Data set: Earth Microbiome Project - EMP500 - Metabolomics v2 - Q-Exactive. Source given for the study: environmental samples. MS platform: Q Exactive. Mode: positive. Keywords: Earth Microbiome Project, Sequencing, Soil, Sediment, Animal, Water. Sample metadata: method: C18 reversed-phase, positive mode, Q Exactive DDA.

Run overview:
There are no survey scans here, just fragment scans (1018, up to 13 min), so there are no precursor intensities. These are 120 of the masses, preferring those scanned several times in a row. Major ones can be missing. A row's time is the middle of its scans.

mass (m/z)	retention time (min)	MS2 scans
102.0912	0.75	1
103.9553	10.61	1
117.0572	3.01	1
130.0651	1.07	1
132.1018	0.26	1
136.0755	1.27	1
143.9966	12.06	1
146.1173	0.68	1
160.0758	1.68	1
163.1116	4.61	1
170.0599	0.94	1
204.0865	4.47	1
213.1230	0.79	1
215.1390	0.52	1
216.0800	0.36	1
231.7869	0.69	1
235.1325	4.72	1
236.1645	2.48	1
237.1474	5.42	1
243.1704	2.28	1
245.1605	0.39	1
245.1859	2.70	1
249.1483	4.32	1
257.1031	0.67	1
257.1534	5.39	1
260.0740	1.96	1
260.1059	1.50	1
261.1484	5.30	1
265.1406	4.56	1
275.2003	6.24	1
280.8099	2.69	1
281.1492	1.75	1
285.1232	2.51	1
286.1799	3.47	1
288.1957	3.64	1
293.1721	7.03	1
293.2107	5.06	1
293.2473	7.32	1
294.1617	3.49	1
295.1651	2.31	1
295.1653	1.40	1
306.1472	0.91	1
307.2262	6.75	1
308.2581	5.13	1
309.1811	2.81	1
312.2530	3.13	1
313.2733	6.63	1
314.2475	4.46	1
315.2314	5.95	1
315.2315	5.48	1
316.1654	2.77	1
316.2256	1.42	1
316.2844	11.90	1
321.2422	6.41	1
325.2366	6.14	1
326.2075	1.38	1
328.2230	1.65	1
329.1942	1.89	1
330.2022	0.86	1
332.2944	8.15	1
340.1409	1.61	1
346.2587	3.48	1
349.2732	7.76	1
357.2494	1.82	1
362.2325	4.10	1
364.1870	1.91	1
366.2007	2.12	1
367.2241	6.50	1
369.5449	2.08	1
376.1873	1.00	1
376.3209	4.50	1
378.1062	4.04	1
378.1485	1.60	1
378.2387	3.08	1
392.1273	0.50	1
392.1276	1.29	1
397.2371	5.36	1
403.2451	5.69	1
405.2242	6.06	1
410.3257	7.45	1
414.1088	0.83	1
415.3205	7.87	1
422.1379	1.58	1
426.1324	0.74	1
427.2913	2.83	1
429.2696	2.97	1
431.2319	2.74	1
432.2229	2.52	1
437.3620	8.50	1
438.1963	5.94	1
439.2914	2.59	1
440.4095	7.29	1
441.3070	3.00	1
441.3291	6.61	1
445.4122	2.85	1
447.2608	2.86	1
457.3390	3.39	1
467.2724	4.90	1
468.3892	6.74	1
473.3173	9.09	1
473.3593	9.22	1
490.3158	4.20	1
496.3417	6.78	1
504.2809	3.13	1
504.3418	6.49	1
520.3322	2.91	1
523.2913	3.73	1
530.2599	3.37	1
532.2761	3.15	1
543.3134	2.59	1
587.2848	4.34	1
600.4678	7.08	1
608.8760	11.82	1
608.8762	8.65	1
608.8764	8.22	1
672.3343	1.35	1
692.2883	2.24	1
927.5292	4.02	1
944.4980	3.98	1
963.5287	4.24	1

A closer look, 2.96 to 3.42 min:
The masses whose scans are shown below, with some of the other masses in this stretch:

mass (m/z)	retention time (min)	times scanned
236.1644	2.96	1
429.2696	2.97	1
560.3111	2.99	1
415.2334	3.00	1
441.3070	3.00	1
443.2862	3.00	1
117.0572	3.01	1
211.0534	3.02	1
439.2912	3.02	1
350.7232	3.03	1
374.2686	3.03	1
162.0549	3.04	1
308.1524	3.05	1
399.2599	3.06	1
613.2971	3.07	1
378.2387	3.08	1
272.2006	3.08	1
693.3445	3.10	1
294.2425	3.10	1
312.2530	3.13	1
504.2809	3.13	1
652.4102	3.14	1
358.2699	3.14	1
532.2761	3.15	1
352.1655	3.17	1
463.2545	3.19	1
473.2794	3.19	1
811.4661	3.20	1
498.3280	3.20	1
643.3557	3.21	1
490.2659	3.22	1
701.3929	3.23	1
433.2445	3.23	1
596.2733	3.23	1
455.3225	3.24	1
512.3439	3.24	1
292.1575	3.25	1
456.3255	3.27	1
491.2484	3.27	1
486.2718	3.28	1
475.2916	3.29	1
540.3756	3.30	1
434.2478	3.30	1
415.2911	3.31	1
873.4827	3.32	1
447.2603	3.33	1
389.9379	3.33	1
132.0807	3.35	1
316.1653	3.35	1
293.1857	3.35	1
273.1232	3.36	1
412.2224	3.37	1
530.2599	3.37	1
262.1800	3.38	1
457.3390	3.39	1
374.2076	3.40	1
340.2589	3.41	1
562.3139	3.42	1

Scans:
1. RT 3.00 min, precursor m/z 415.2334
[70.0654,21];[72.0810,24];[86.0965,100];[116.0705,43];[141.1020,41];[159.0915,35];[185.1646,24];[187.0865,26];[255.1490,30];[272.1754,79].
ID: Tentatively CC(C)CC(N)C(=O)NC(Cc1c[nH]c2ccccc12)C(=O)N1CCCC1C(=O)O or a related isomer (C22H30N4O4, [M+H]+). Estimated probability 0.52. Likely class: Carboxylic acids and derivatives.
Candidates for C22H30N4O4 [M+H]+, with the chance of each:
  CC(C)CC(N)C(=O)NC(Cc1c[nH]c2ccccc12)C(=O)N1CCCC1C(=O)O: 0.35
  CCC(C)C(N)C(=O)NC(Cc1c[nH]c2ccccc12)C(=O)N1CCCC1C(=O)O: 0.06
  CCC(C)C(NC(=O)C(N)Cc1c[nH]c2ccccc12)C(=O)N1CCCC1C(=O)O: 0.03
  none of these: 0.56
Peaks:
  m/z 70.0654 C4H8N+
  m/z 72.0810 C4H10N+
  m/z 86.0965 C5H12N+
  m/z 116.0705 C5H10NO2+
  m/z 141.1020 C7H13N2O+
  m/z 159.0915 C10H11N2+
  m/z 185.1646 C10H21N2O+
  m/z 187.0865 C11H11N2O+
  m/z 255.1490 C16H19N2O+ (loss of C6H12N2O3)
  m/z 272.1754 C16H22N3O+ (loss of C6H9NO3)

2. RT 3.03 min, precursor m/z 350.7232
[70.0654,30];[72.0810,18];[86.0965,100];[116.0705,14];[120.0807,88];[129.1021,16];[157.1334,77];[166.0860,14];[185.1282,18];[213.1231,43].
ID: Fragments with one fitting formula: 129.1021 C6H13N2O+, 120.0807 C8H10N+, 116.0705 C5H10NO2+, 86.0965 C5H12N+, 72.0810 C4H10N+, 70.0654 C4H8N+.

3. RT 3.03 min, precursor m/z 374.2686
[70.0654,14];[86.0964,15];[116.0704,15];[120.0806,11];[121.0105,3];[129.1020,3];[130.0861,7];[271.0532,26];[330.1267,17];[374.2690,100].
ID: Fragments with one fitting formula: 130.0861 C6H12NO2+, 129.1020 C6H13N2O+, 120.0806 C8H10N+, 116.0704 C5H10NO2+, 86.0964 C5H12N+, 70.0654 C4H8N+.

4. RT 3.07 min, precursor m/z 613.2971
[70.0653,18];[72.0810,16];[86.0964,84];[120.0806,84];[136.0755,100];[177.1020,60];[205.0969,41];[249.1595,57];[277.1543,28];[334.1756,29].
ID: Likely formula C30H40N6O8 ([M+H]+, ion C30H41N6O8+). Estimated probability 0.99. Likely class: Polypeptides.
Candidates for C30H40N6O8 [M+H]+, with the chance of each:
  CC(C)CC(N)C(=O)NC(Cc1ccc(O)cc1)C(=O)NCC(=O)NC(Cc1ccccc1)C(=O)NCC(=O)NCC(=O)O (in silico): 0.20
  CCC(C)C(N)C(=O)NC(Cc1ccc(O)cc1)C(=O)NCC(=O)NC(Cc1ccccc1)C(=O)NCC(=O)NCC(=O)O (in silico): 0.05
  none of these: 0.75
Peaks:
  m/z 70.0653 C4H8N+
  m/z 72.0810 C4H10N+
  m/z 86.0964 C5H12N+
  m/z 120.0806 C8H10N+
  m/z 136.0755 C8H10NO+
  m/z 177.1020 C10H13N2O+
  m/z 205.0969 C11H13N2O2+
  m/z 249.1595 C14H21N2O2+
  m/z 277.1543 C15H21N2O3+
  m/z 334.1756 C17H24N3O4+

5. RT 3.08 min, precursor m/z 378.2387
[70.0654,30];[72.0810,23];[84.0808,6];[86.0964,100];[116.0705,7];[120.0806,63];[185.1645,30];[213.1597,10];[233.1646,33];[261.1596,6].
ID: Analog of H-Leu-Phe-OH (CC(C)CC(N)C(=O)NC(Cc1ccccc1)C(=O)O); mass difference +99.0684, +C5H9NO. So [M+H]+ of C20H31N3O4. The link is tentative.
Peaks:
  m/z 70.0654 C4H8N+
  m/z 72.0810 C4H10N+
  m/z 84.0808 C5H10N+
  m/z 86.0964 C5H12N+
  m/z 116.0705 C5H10NO2+
  m/z 120.0806 C8H10N+
  m/z 185.1645 C10H21N2O+ (loss of C10H11NO3)
  m/z 261.1596 C15H21N2O2+ (loss of C5H11NO2)

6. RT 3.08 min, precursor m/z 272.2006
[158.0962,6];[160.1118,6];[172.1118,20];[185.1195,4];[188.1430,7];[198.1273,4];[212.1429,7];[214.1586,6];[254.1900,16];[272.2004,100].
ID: Likely formula C18H25NO ([M+H]+, ion C18H26NO+). Estimated probability 0.93.
Peaks:
  m/z 158.0962 C11H12N+ (loss of C7H14O)
  m/z 160.1118 C11H14N+ (loss of C7H12O)
  m/z 172.1118 C12H14N+ (loss of C6H12O)
  m/z 185.1195 C13H15N+•
  m/z 188.1430 C13H18N+ (loss of C5H8O)
  m/z 198.1273 C14H16N+ (loss of C4H10O)
  m/z 212.1429 C15H18N+ (loss of C3H8O)
  m/z 214.1586 C15H20N+ (loss of C3H6O)
  m/z 254.1900 C18H24N+ (loss of H2O)
  m/z 272.2004 precursor

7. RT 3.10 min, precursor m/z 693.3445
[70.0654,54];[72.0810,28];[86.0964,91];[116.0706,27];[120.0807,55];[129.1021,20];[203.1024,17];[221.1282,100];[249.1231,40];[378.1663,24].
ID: Fragments with one fitting formula: 129.1021 C6H13N2O+, 120.0807 C8H10N+, 116.0706 C5H10NO2+, 86.0964 C5H12N+, 72.0810 C4H10N+, 70.0654 C4H8N+.

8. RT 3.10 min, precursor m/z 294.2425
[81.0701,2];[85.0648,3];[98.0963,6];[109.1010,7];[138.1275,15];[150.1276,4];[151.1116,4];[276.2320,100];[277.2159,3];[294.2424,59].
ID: The ion is C18H32NO2+. Estimated probability 1.00.
Peaks:
  m/z 98.0963 C6H12N+ (loss of C12H20O2)
  m/z 109.1010 C8H13+ (loss of C10H19NO2)
  m/z 138.1275 C9H16N+ (loss of C9H16O2)
  m/z 151.1116 C10H15O+ (loss of C8H17NO)
  m/z 276.2320 C18H30NO+ (loss of H2O)
  m/z 294.2424 precursor

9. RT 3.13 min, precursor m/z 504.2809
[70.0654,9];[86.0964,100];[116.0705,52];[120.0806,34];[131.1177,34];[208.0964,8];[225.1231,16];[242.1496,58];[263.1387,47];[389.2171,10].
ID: Likely formula C25H37N5O6 ([M+H]+, ion C25H38N5O6+). Estimated probability 0.99.
Candidates for C25H37N5O6 [M+H]+, with the chance of each:
  CC(C)CC(N)C(=O)NC(CCC(N)=O)C(=O)NC(Cc1ccccc1)C(=O)N1CCCC1C(=O)O (in silico): 0.18
  none of these: 0.82
Peaks:
  m/z 70.0654 C4H8N+
  m/z 86.0964 C5H12N+
  m/z 116.0705 C5H10NO2+
  m/z 120.0806 C8H10N+
  m/z 131.1177 C6H15N2O+
  m/z 208.0964 C11H14NO3+
  m/z 225.1231 C11H17N2O3+
  m/z 242.1496 C11H20N3O3+
  m/z 263.1387 C14H19N2O3+
  m/z 389.2171 C20H29N4O4+ (loss of C5H9NO2)

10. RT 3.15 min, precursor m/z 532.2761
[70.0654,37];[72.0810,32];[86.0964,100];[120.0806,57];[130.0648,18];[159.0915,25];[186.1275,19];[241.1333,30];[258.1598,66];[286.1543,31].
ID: Best ion formula, uncertain: C26H38N5O7+. Estimated probability 0.80.
Peaks:
  m/z 70.0654 C4H8N+
  m/z 72.0810 C4H10N+
  m/z 86.0964 C5H12N+
  m/z 120.0806 C8H10N+
  m/z 130.0648 C9H8N+
  m/z 159.0915 C10H11N2+
  m/z 186.1275 C13H16N+
  m/z 241.1333 C15H17N2O+
  m/z 258.1598 C15H20N3O+
  m/z 286.1543 C16H20N3O2+

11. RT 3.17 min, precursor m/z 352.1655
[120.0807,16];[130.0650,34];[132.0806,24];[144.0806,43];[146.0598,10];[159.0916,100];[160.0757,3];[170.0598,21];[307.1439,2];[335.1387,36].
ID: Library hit: Trp-Phe; C20H21N3O3; [M+H]+; NC(Cc1c[nH]c2ccccc12)C(=O)NC(Cc1ccccc1)C(=O)O. Class: Carboxylic acids and derivatives.
Peaks:
  m/z 120.0807 C8H10N+ phenylalanine immonium
  m/z 130.0650 C9H8N+ indolylmethyl (quinolinium)
  m/z 132.0806 C9H10N+
  m/z 144.0806 C10H10N+
  m/z 146.0598 C9H8NO+
  m/z 159.0916 C10H11N2+ tryptophan immonium
  m/z 160.0757 C10H10NO+ (loss of C10H12N2O2)
  m/z 170.0598 C11H8NO+ (loss of C9H14N2O2)
  m/z 307.1439 C19H19N2O2+ (loss of CH3NO)
  m/z 335.1387 C20H19N2O3+ (loss of NH3)

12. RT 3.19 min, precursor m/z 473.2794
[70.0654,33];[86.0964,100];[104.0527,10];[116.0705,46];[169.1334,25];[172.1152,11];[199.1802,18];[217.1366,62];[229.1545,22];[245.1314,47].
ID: Fragments with one fitting formula: 169.1334 C9H17N2O+, 116.0705 C5H10NO2+, 86.0964 C5H12N+, 70.0654 C4H8N+. Tentative formulas, best first: C22H41N4O5S+, score 0.11.

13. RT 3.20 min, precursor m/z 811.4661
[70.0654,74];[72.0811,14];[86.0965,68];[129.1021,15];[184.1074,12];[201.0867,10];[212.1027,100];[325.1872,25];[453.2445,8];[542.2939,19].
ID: Likely formula C18H35N3O5S ([2M+H]+, ion C36H71N6O10S2+). Another ion of the same compound would help confirm this. Estimated probability 0.75.
Peaks:
  m/z 70.0654 C4H8N+
  m/z 72.0811 C4H10N+
  m/z 86.0965 C5H12N+
  m/z 129.1021 C6H13N2O+
  m/z 184.1074 C8H14N3O2+
  m/z 201.0867 C8H13N2O4+
  m/z 212.1027 C9H14N3O3+

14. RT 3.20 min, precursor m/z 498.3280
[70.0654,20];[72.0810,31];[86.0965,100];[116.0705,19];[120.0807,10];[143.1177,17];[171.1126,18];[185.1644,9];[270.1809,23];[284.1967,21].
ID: Likely formula C24H43N5O6 ([M+H]+, ion C24H44N5O6+). Estimated probability 0.96. Likely class: Polypeptides.
Peaks:
  m/z 70.0654 C4H8N+
  m/z 72.0810 C4H10N+
  m/z 86.0965 C5H12N+
  m/z 116.0705 C5H10NO2+
  m/z 120.0807 C8H10N+
  m/z 143.1177 C7H15N2O+
  m/z 171.1126 C8H15N2O2+
  m/z 185.1644 C10H21N2O+
  m/z 270.1809 C13H24N3O3+
  m/z 284.1967 C14H26N3O3+

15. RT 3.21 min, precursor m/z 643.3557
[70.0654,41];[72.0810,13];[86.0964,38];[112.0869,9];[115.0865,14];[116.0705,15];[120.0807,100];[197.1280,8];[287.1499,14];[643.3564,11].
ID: Fragments with one fitting formula: 120.0807 C8H10N+, 116.0705 C5H10NO2+, 115.0865 C5H11N2O+, 112.0869 C5H10N3+, 86.0964 C5H12N+, 72.0810 C4H10N+, 70.0654 C4H8N+.

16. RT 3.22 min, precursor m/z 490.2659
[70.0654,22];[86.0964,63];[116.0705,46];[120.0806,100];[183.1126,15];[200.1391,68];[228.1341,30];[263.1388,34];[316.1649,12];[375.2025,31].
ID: Best ion formula, uncertain: C24H36N5O6+. The call may need more than this one scan. Estimated probability 0.70.
Candidates for C24H35N5O6 [M+H]+, with the chance of each:
  CC(C)C(NC(=O)C1CCCN1C(=O)C(Cc1ccccc1)NC(=O)C(N)CCC(N)=O)C(=O)O (in silico): 0.14
  none of these: 0.86
Peaks:
  m/z 70.0654 C4H8N+
  m/z 86.0964 C5H12N+
  m/z 116.0705 C5H10NO2+
  m/z 120.0806 C8H10N+
  m/z 183.1126 C9H15N2O2+
  m/z 200.1391 C9H18N3O2+
  m/z 228.1341 C10H18N3O3+
  m/z 263.1388 C14H19N2O3+
  m/z 316.1649 C17H22N3O3+ (loss of C7H14N2O3)
  m/z 375.2025 C19H27N4O4+ (loss of C5H9NO2)

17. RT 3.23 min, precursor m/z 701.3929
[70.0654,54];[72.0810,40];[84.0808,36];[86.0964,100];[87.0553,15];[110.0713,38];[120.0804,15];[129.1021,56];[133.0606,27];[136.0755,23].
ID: Fragments with one fitting formula: 136.0755 C8H10NO+, 129.1021 C6H13N2O+, 120.0804 C8H10N+, 110.0713 C5H8N3+, 87.0553 C3H7N2O+, 86.0964 C5H12N+, 84.0808 C5H10N+, 72.0810 C4H10N+, 70.0654 C4H8N+.

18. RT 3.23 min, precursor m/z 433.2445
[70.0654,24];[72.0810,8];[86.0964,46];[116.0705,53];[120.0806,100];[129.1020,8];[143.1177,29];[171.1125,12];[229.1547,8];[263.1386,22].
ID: Likely formula C22H32N4O5 ([M+H]+, ion C22H33N4O5+). Estimated probability 0.98. Likely class: Polypeptides.
Candidates for C22H32N4O5 [M+H]+, with the chance of each:
  CC(N)C(=O)NC(C(=O)NC(Cc1ccccc1)C(=O)N1CCCC1C(=O)O)C(C)C (in silico): 0.14
  none of these: 0.86
Peaks:
  m/z 70.0654 C4H8N+
  m/z 72.0810 C4H10N+
  m/z 86.0964 C5H12N+
  m/z 116.0705 C5H10NO2+
  m/z 120.0806 C8H10N+
  m/z 129.1020 C6H13N2O+
  m/z 143.1177 C7H15N2O+
  m/z 171.1125 C8H15N2O2+
  m/z 229.1547 C11H21N2O3+
  m/z 263.1386 C14H19N2O3+ (loss of C8H14N2O2)

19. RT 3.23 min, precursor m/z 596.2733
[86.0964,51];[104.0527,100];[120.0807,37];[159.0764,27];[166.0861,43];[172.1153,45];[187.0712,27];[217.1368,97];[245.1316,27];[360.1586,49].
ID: Likely formula C27H41N5O8S ([M+H]+, ion C27H42N5O8S+). Estimated probability 0.99. Likely class: Carboxylic acids and derivatives.
Candidates for C27H41N5O8S [M+H]+, with the chance of each:
  CSCCC(N)C(=O)NC(CC(C)C)C(=O)NC(CC(=O)O)C(=O)NC(C)C(=O)NC(Cc1ccccc1)C(=O)O (in silico): 0.19
  none of these: 0.81
Peaks:
  m/z 86.0964 C5H12N+
  m/z 104.0527 C4H10NS+
  m/z 120.0807 C8H10N+
  m/z 159.0764 C6H11N2O3+
  m/z 166.0861 C9H12NO2+
  m/z 172.1153 C9H18NS+
  m/z 187.0712 C7H11N2O4+
  m/z 217.1368 C10H21N2OS+
  m/z 360.1586 C15H26N3O5S+

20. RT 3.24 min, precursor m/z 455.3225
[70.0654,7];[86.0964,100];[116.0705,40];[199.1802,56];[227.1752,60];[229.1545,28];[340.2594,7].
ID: Likely formula C23H42N4O5 ([M+H]+, ion C23H43N4O5+). Estimated probability 1.00. Likely class: Polypeptides.
Peaks:
  m/z 70.0654 C4H8N+
  m/z 86.0964 C5H12N+
  m/z 116.0705 C5H10NO2+
  m/z 199.1802 C11H23N2O+
  m/z 227.1752 C12H23N2O2+
  m/z 229.1545 C11H21N2O3+
  m/z 340.2594 C18H34N3O3+ (loss of C5H9NO2)

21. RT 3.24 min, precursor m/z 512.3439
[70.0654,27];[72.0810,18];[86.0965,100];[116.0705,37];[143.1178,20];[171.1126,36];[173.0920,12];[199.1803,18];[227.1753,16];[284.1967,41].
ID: Likely formula C25H45N5O6 ([M+H]+, ion C25H46N5O6+). Estimated probability 0.99.
Peaks:
  m/z 70.0654 C4H8N+
  m/z 72.0810 C4H10N+
  m/z 86.0965 C5H12N+
  m/z 116.0705 C5H10NO2+
  m/z 143.1178 C7H15N2O+
  m/z 171.1126 C8H15N2O2+
  m/z 173.0920 C7H13N2O3+
  m/z 199.1803 C11H23N2O+
  m/z 227.1753 C12H23N2O2+
  m/z 284.1967 C14H26N3O3+

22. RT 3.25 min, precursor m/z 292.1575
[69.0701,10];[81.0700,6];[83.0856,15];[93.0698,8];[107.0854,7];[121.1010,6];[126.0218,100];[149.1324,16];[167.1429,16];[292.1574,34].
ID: Tentatively the lipid FA 11:1 amide of taurine (C13H25NO4S, [M+H]+). Estimated probability 0.78.
Peaks:
  m/z 69.0701 C5H9+
  m/z 81.0700 C6H9+
  m/z 83.0856 C6H11+
  m/z 93.0698 C7H9+
  m/z 107.0854 C8H11+
  m/z 121.1010 C9H13+
  m/z 126.0218 C2H8NO3S+ (loss of C11H18O)
  m/z 149.1324 C11H17+
  m/z 167.1429 C11H19O+ (loss of C2H7NO3S)
  m/z 292.1574 precursor

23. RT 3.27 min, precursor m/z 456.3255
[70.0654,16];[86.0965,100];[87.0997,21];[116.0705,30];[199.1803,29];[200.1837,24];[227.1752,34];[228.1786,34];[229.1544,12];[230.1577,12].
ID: Likely formula C23H42N4O5 ([M+H]+, ion C23H43N4O5+). What was isolated is the M+1 isotope of that ion. Estimated probability 0.92.

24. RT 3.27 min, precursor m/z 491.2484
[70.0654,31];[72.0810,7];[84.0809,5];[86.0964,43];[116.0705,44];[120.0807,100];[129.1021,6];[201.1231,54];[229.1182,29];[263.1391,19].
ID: Likely formula C24H34N4O7 ([M+H]+, ion C24H35N4O7+). Estimated probability 0.97.
Peaks:
  m/z 70.0654 C4H8N+
  m/z 72.0810 C4H10N+
  m/z 84.0809 C5H10N+
  m/z 86.0964 C5H12N+
  m/z 116.0705 C5H10NO2+
  m/z 120.0807 C8H10N+
  m/z 129.1021 C6H13N2O+
  m/z 201.1231 C9H17N2O3+
  m/z 229.1182 C10H17N2O4+
  m/z 263.1391 C14H19N2O3+

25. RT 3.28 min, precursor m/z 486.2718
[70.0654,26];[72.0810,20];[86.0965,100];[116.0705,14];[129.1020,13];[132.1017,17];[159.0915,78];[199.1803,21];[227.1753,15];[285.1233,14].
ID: Fragments with one fitting formula: 159.0915 C10H11N2+, 132.1017 C6H14NO2+, 129.1020 C6H13N2O+, 116.0705 C5H10NO2+, 86.0965 C5H12N+, 72.0810 C4H10N+, 70.0654 C4H8N+.

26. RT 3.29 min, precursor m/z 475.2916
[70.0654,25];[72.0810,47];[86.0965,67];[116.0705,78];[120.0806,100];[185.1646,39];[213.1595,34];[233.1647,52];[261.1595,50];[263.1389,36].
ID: Likely formula C25H38N4O5 ([M+H]+, ion C25H39N4O5+). Estimated probability 0.98.
Peaks:
  m/z 70.0654 C4H8N+
  m/z 72.0810 C4H10N+
  m/z 86.0965 C5H12N+
  m/z 116.0705 C5H10NO2+
  m/z 120.0806 C8H10N+
  m/z 185.1646 C10H21N2O+
  m/z 213.1595 C11H21N2O2+
  m/z 233.1647 C14H21N2O+
  m/z 261.1595 C15H21N2O2+
  m/z 263.1389 C14H19N2O3+

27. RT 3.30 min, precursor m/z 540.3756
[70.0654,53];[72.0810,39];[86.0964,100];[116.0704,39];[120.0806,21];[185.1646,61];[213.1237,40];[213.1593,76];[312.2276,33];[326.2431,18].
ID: Likely formula C27H49N5O6 ([M+H]+, ion C27H50N5O6+). Estimated probability 0.97.
Candidates for C27H49N5O6 [M+H]+, with the chance of each:
  CCC(C)C(NC(=O)C(CC(C)C)NC(=O)C(N)C(C)C)C(=O)NC(C(=O)N1CCCC1C(=O)O)C(C)C: 0.09
  CCC(C)C(NC(=O)C(NC(=O)C(N)CC(C)C)C(C)C)C(=O)NC(C(=O)N1CCCC1C(=O)O)C(C)C (in silico): 0.03
  none of these: 0.88
Peaks:
  m/z 70.0654 C4H8N+
  m/z 72.0810 C4H10N+
  m/z 86.0964 C5H12N+
  m/z 116.0704 C5H10NO2+
  m/z 120.0806 C8H10N+
  m/z 185.1646 C10H21N2O+
  m/z 213.1237 C10H17N2O3+
  m/z 213.1593 C11H21N2O2+
  m/z 312.2276 C16H30N3O3+
  m/z 326.2431 C17H32N3O3+

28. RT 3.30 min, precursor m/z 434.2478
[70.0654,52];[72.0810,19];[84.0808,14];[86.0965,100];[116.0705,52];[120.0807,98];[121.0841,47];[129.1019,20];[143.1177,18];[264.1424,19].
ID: Likely formula C22H32N4O5 ([M+H]+, ion C22H33N4O5+). What was isolated is the M+1 isotope of that ion. Estimated probability 0.87.

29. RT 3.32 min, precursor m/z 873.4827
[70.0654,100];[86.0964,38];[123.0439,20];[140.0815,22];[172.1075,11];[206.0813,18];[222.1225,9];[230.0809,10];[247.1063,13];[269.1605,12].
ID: Fragments with one fitting formula: 172.1075 C7H14N3O2+, 140.0815 C6H10N3O+, 123.0439 C7H7O2+, 86.0964 C5H12N+, 70.0654 C4H8N+.

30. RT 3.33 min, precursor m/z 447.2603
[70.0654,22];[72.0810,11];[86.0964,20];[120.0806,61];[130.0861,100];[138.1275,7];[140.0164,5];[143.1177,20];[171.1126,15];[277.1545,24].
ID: Likely formula C23H34N4O5 ([M+H]+, ion C23H35N4O5+). This scan alone may not settle the call. Estimated probability 0.84.
Peaks:
  m/z 70.0654 C4H8N+
  m/z 72.0810 C4H10N+
  m/z 86.0964 C5H12N+
  m/z 120.0806 C8H10N+
  m/z 130.0861 C6H12NO2+
  m/z 138.1275 C9H16N+
  m/z 143.1177 C7H15N2O+
  m/z 171.1126 C8H15N2O2+
  m/z 277.1545 C15H21N2O3+ (loss of C8H14N2O2)

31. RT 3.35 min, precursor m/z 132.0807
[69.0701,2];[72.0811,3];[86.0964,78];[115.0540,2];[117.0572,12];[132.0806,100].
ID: The ion is C9H10N+.

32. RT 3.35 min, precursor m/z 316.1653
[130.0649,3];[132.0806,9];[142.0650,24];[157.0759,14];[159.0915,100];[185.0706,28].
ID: Best ion formula, uncertain: C17H22N3O3+. Estimated probability 0.72.
Peaks:
  m/z 132.0806 C9H10N+ (loss of C8H12N2O3)
  m/z 142.0650 C10H8N+ (loss of C7H14N2O3)
  m/z 157.0759 C10H9N2+ (loss of C7H13NO3)
  m/z 159.0915 C10H11N2+ (loss of C7H11NO3)
  m/z 185.0706 C11H9N2O+ (loss of C6H13NO2)

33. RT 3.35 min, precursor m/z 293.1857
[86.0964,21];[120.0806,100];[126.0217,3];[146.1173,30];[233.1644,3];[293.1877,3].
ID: Likely formula C16H24N2O3 ([M+H]+, ion C16H25N2O3+). Estimated probability 1.00.
Candidates for C16H24N2O3 [M+H]+, with the chance of each:
  COC(=O)C(CC(C)C)NC(=O)C(N)Cc1ccccc1: 0.46
  COC(=O)C(Cc1ccccc1)NC(=O)C(N)CC(C)C: 0.07
  CCC(C)C(NC(=O)C(N)Cc1ccccc1)C(=O)OC (in silico): 0.03
  none of these: 0.44
Peaks:
  m/z 86.0964 C5H12N+
  m/z 120.0806 C8H10N+ (loss of C8H15NO3)
  m/z 146.1173 C7H16NO2+ (loss of C9H9NO)
  m/z 293.1877 precursor

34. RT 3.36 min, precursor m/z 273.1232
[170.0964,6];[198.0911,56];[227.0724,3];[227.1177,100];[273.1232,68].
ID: Likely formula C15H16N2O3 ([M+H]+, ion C15H17N2O3+). Estimated probability 0.93. Likely class: Carboxylic acids and derivatives.
Candidates for C15H16N2O3 [M+H]+, with the chance of each:
  CCc1nc2ccccc2c(C(=O)NCC(=O)O)c1C (in silico): 0.07
  Cc1ccc(C)n1-c1cccc(C(=O)NCC(=O)O)c1 (in silico): 0.04
  none of these: 0.89
Peaks:
  m/z 170.0964 C12H12N+ (loss of C3H5NO3)
  m/z 198.0911 C13H12NO+ (loss of C2H5NO2)
  m/z 227.1177 C14H15N2O+ (loss of CH2O2)
  m/z 273.1232 precursor

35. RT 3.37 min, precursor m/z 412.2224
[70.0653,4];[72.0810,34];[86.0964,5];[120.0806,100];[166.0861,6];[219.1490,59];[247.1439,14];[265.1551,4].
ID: Likely formula C23H29N3O4 ([M+H]+, ion C23H30N3O4+). Estimated probability 1.00.
Peaks:
  m/z 72.0810 C4H10N+
  m/z 86.0964 C5H12N+
  m/z 120.0806 C8H10N+
  m/z 166.0861 C9H12NO2+
  m/z 219.1490 C13H19N2O+ (loss of C10H11NO3)
  m/z 247.1439 C14H19N2O2+ (loss of C9H11NO2)

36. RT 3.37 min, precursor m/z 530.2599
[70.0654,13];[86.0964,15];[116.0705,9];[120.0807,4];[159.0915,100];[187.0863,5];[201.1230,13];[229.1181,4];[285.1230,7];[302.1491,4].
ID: Likely formula C26H35N5O7 ([M+H]+, ion C26H36N5O7+). Estimated probability 0.77.
Peaks:
  m/z 70.0654 C4H8N+
  m/z 86.0964 C5H12N+
  m/z 116.0705 C5H10NO2+
  m/z 159.0915 C10H11N2+
  m/z 187.0863 C11H11N2O+
  m/z 201.1230 C9H17N2O3+
  m/z 229.1181 C10H17N2O4+
  m/z 285.1230 C16H17N2O3+
  m/z 302.1491 C16H20N3O3+

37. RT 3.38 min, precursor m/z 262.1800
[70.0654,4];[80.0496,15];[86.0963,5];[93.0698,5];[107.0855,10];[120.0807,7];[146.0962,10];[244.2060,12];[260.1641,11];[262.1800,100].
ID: The ion is C16H24NO2+. Estimated probability 0.99.
Peaks:
  m/z 70.0654 C4H8N+ (loss of C12H16O2)
  m/z 80.0496 C5H6N+ (loss of C11H18O2)
  m/z 86.0963 C5H12N+ (loss of C11H12O2)
  m/z 93.0698 C7H9+ (loss of C9H15NO2)
  m/z 107.0855 C8H11+ (loss of C8H13NO2)
  m/z 120.0807 C8H10N+ (loss of C8H14O2)
  m/z 146.0962 C10H12N+ (loss of C6H12O2)
  m/z 262.1800 precursor

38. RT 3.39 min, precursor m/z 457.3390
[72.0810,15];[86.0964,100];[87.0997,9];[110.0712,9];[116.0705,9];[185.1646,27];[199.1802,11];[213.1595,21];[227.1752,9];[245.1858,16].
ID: The ion is C23H45N4O5+. Estimated probability 1.00.
Peaks:
  m/z 72.0810 C4H10N+
  m/z 86.0964 C5H12N+
  m/z 110.0712 C5H8N3+
  m/z 116.0705 C5H10NO2+
  m/z 185.1646 C10H21N2O+
  m/z 199.1802 C11H23N2O+
  m/z 213.1595 C11H21N2O2+
  m/z 227.1752 C12H23N2O2+
  m/z 245.1858 C12H25N2O3+

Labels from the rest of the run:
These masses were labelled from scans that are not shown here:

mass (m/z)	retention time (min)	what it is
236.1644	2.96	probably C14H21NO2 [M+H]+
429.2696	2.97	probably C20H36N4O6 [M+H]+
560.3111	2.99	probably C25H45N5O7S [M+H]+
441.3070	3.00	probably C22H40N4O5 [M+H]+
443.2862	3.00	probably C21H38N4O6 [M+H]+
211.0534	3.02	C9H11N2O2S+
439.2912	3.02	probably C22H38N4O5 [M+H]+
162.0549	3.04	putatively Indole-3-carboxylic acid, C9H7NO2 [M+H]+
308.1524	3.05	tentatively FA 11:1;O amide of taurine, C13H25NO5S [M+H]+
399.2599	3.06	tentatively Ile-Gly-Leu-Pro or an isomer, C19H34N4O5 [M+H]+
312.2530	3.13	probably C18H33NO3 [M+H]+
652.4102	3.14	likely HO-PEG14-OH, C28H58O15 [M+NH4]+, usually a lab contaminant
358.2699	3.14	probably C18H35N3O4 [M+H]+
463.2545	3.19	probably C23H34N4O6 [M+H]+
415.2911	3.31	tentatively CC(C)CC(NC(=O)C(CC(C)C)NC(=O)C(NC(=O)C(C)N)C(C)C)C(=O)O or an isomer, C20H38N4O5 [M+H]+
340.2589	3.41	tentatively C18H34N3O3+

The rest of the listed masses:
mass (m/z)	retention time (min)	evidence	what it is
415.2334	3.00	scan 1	tentatively CC(C)CC(N)C(=O)NC(Cc1c[nH]c2ccccc12)C(=O)N1CCCC1C(=O)O or an isomer, C22H30N4O4 [M+H]+
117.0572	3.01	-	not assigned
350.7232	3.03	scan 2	not assigned
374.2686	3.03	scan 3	not assigned
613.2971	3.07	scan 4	probably C30H40N6O8 [M+H]+
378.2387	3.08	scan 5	probably C20H31N3O4 [M+H]+
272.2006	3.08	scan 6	probably C18H25NO [M+H]+
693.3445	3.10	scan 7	not assigned
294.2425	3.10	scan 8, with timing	probably [M+H-H2O]+ of the molecule that gives 312.2530 (C18H33NO3)
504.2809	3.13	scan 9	probably C25H37N5O6 [M+H]+
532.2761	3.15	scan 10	tentatively C26H38N5O7+
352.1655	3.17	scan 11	putatively Trp-Phe, C20H21N3O3 [M+H]+
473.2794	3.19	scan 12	not assigned
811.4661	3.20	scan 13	probably C18H35N3O5S [2M+H]+
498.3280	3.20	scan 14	probably C24H43N5O6 [M+H]+
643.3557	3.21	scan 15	not assigned
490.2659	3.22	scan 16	tentatively C24H36N5O6+
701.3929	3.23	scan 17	not assigned
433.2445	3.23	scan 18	probably C22H32N4O5 [M+H]+
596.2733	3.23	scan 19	probably C27H41N5O8S [M+H]+
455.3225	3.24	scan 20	probably C23H42N4O5 [M+H]+
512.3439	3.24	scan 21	probably C25H45N5O6 [M+H]+
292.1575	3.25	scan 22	tentatively FA 11:1 amide of taurine, C13H25NO4S [M+H]+
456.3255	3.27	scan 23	perhaps an isotope peak of C23H43N4O5+
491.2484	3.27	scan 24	probably C24H34N4O7 [M+H]+
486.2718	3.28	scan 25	not assigned
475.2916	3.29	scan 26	probably C25H38N4O5 [M+H]+
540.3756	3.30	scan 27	probably C27H49N5O6 [M+H]+
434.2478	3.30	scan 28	perhaps an isotope peak of C22H33N4O5+
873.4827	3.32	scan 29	not assigned
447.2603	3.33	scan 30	probably C23H34N4O5 [M+H]+
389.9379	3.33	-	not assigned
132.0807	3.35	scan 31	probably C9H10N+
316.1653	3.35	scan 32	tentatively C17H22N3O3+
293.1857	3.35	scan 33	probably C16H24N2O3 [M+H]+
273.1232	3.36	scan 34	probably C15H16N2O3 [M+H]+
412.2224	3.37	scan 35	probably C23H29N3O4 [M+H]+
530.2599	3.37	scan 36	probably C26H35N5O7 [M+H]+
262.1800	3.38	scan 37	C16H24NO2+
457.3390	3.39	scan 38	C23H45N4O5+
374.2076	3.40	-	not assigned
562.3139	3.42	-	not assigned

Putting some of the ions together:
- At 3.13 min, 2 masses probably come from one molecule, C18H33NO3: 312.2530 [M+H]+ and 294.2425 [M+H-H2O]+.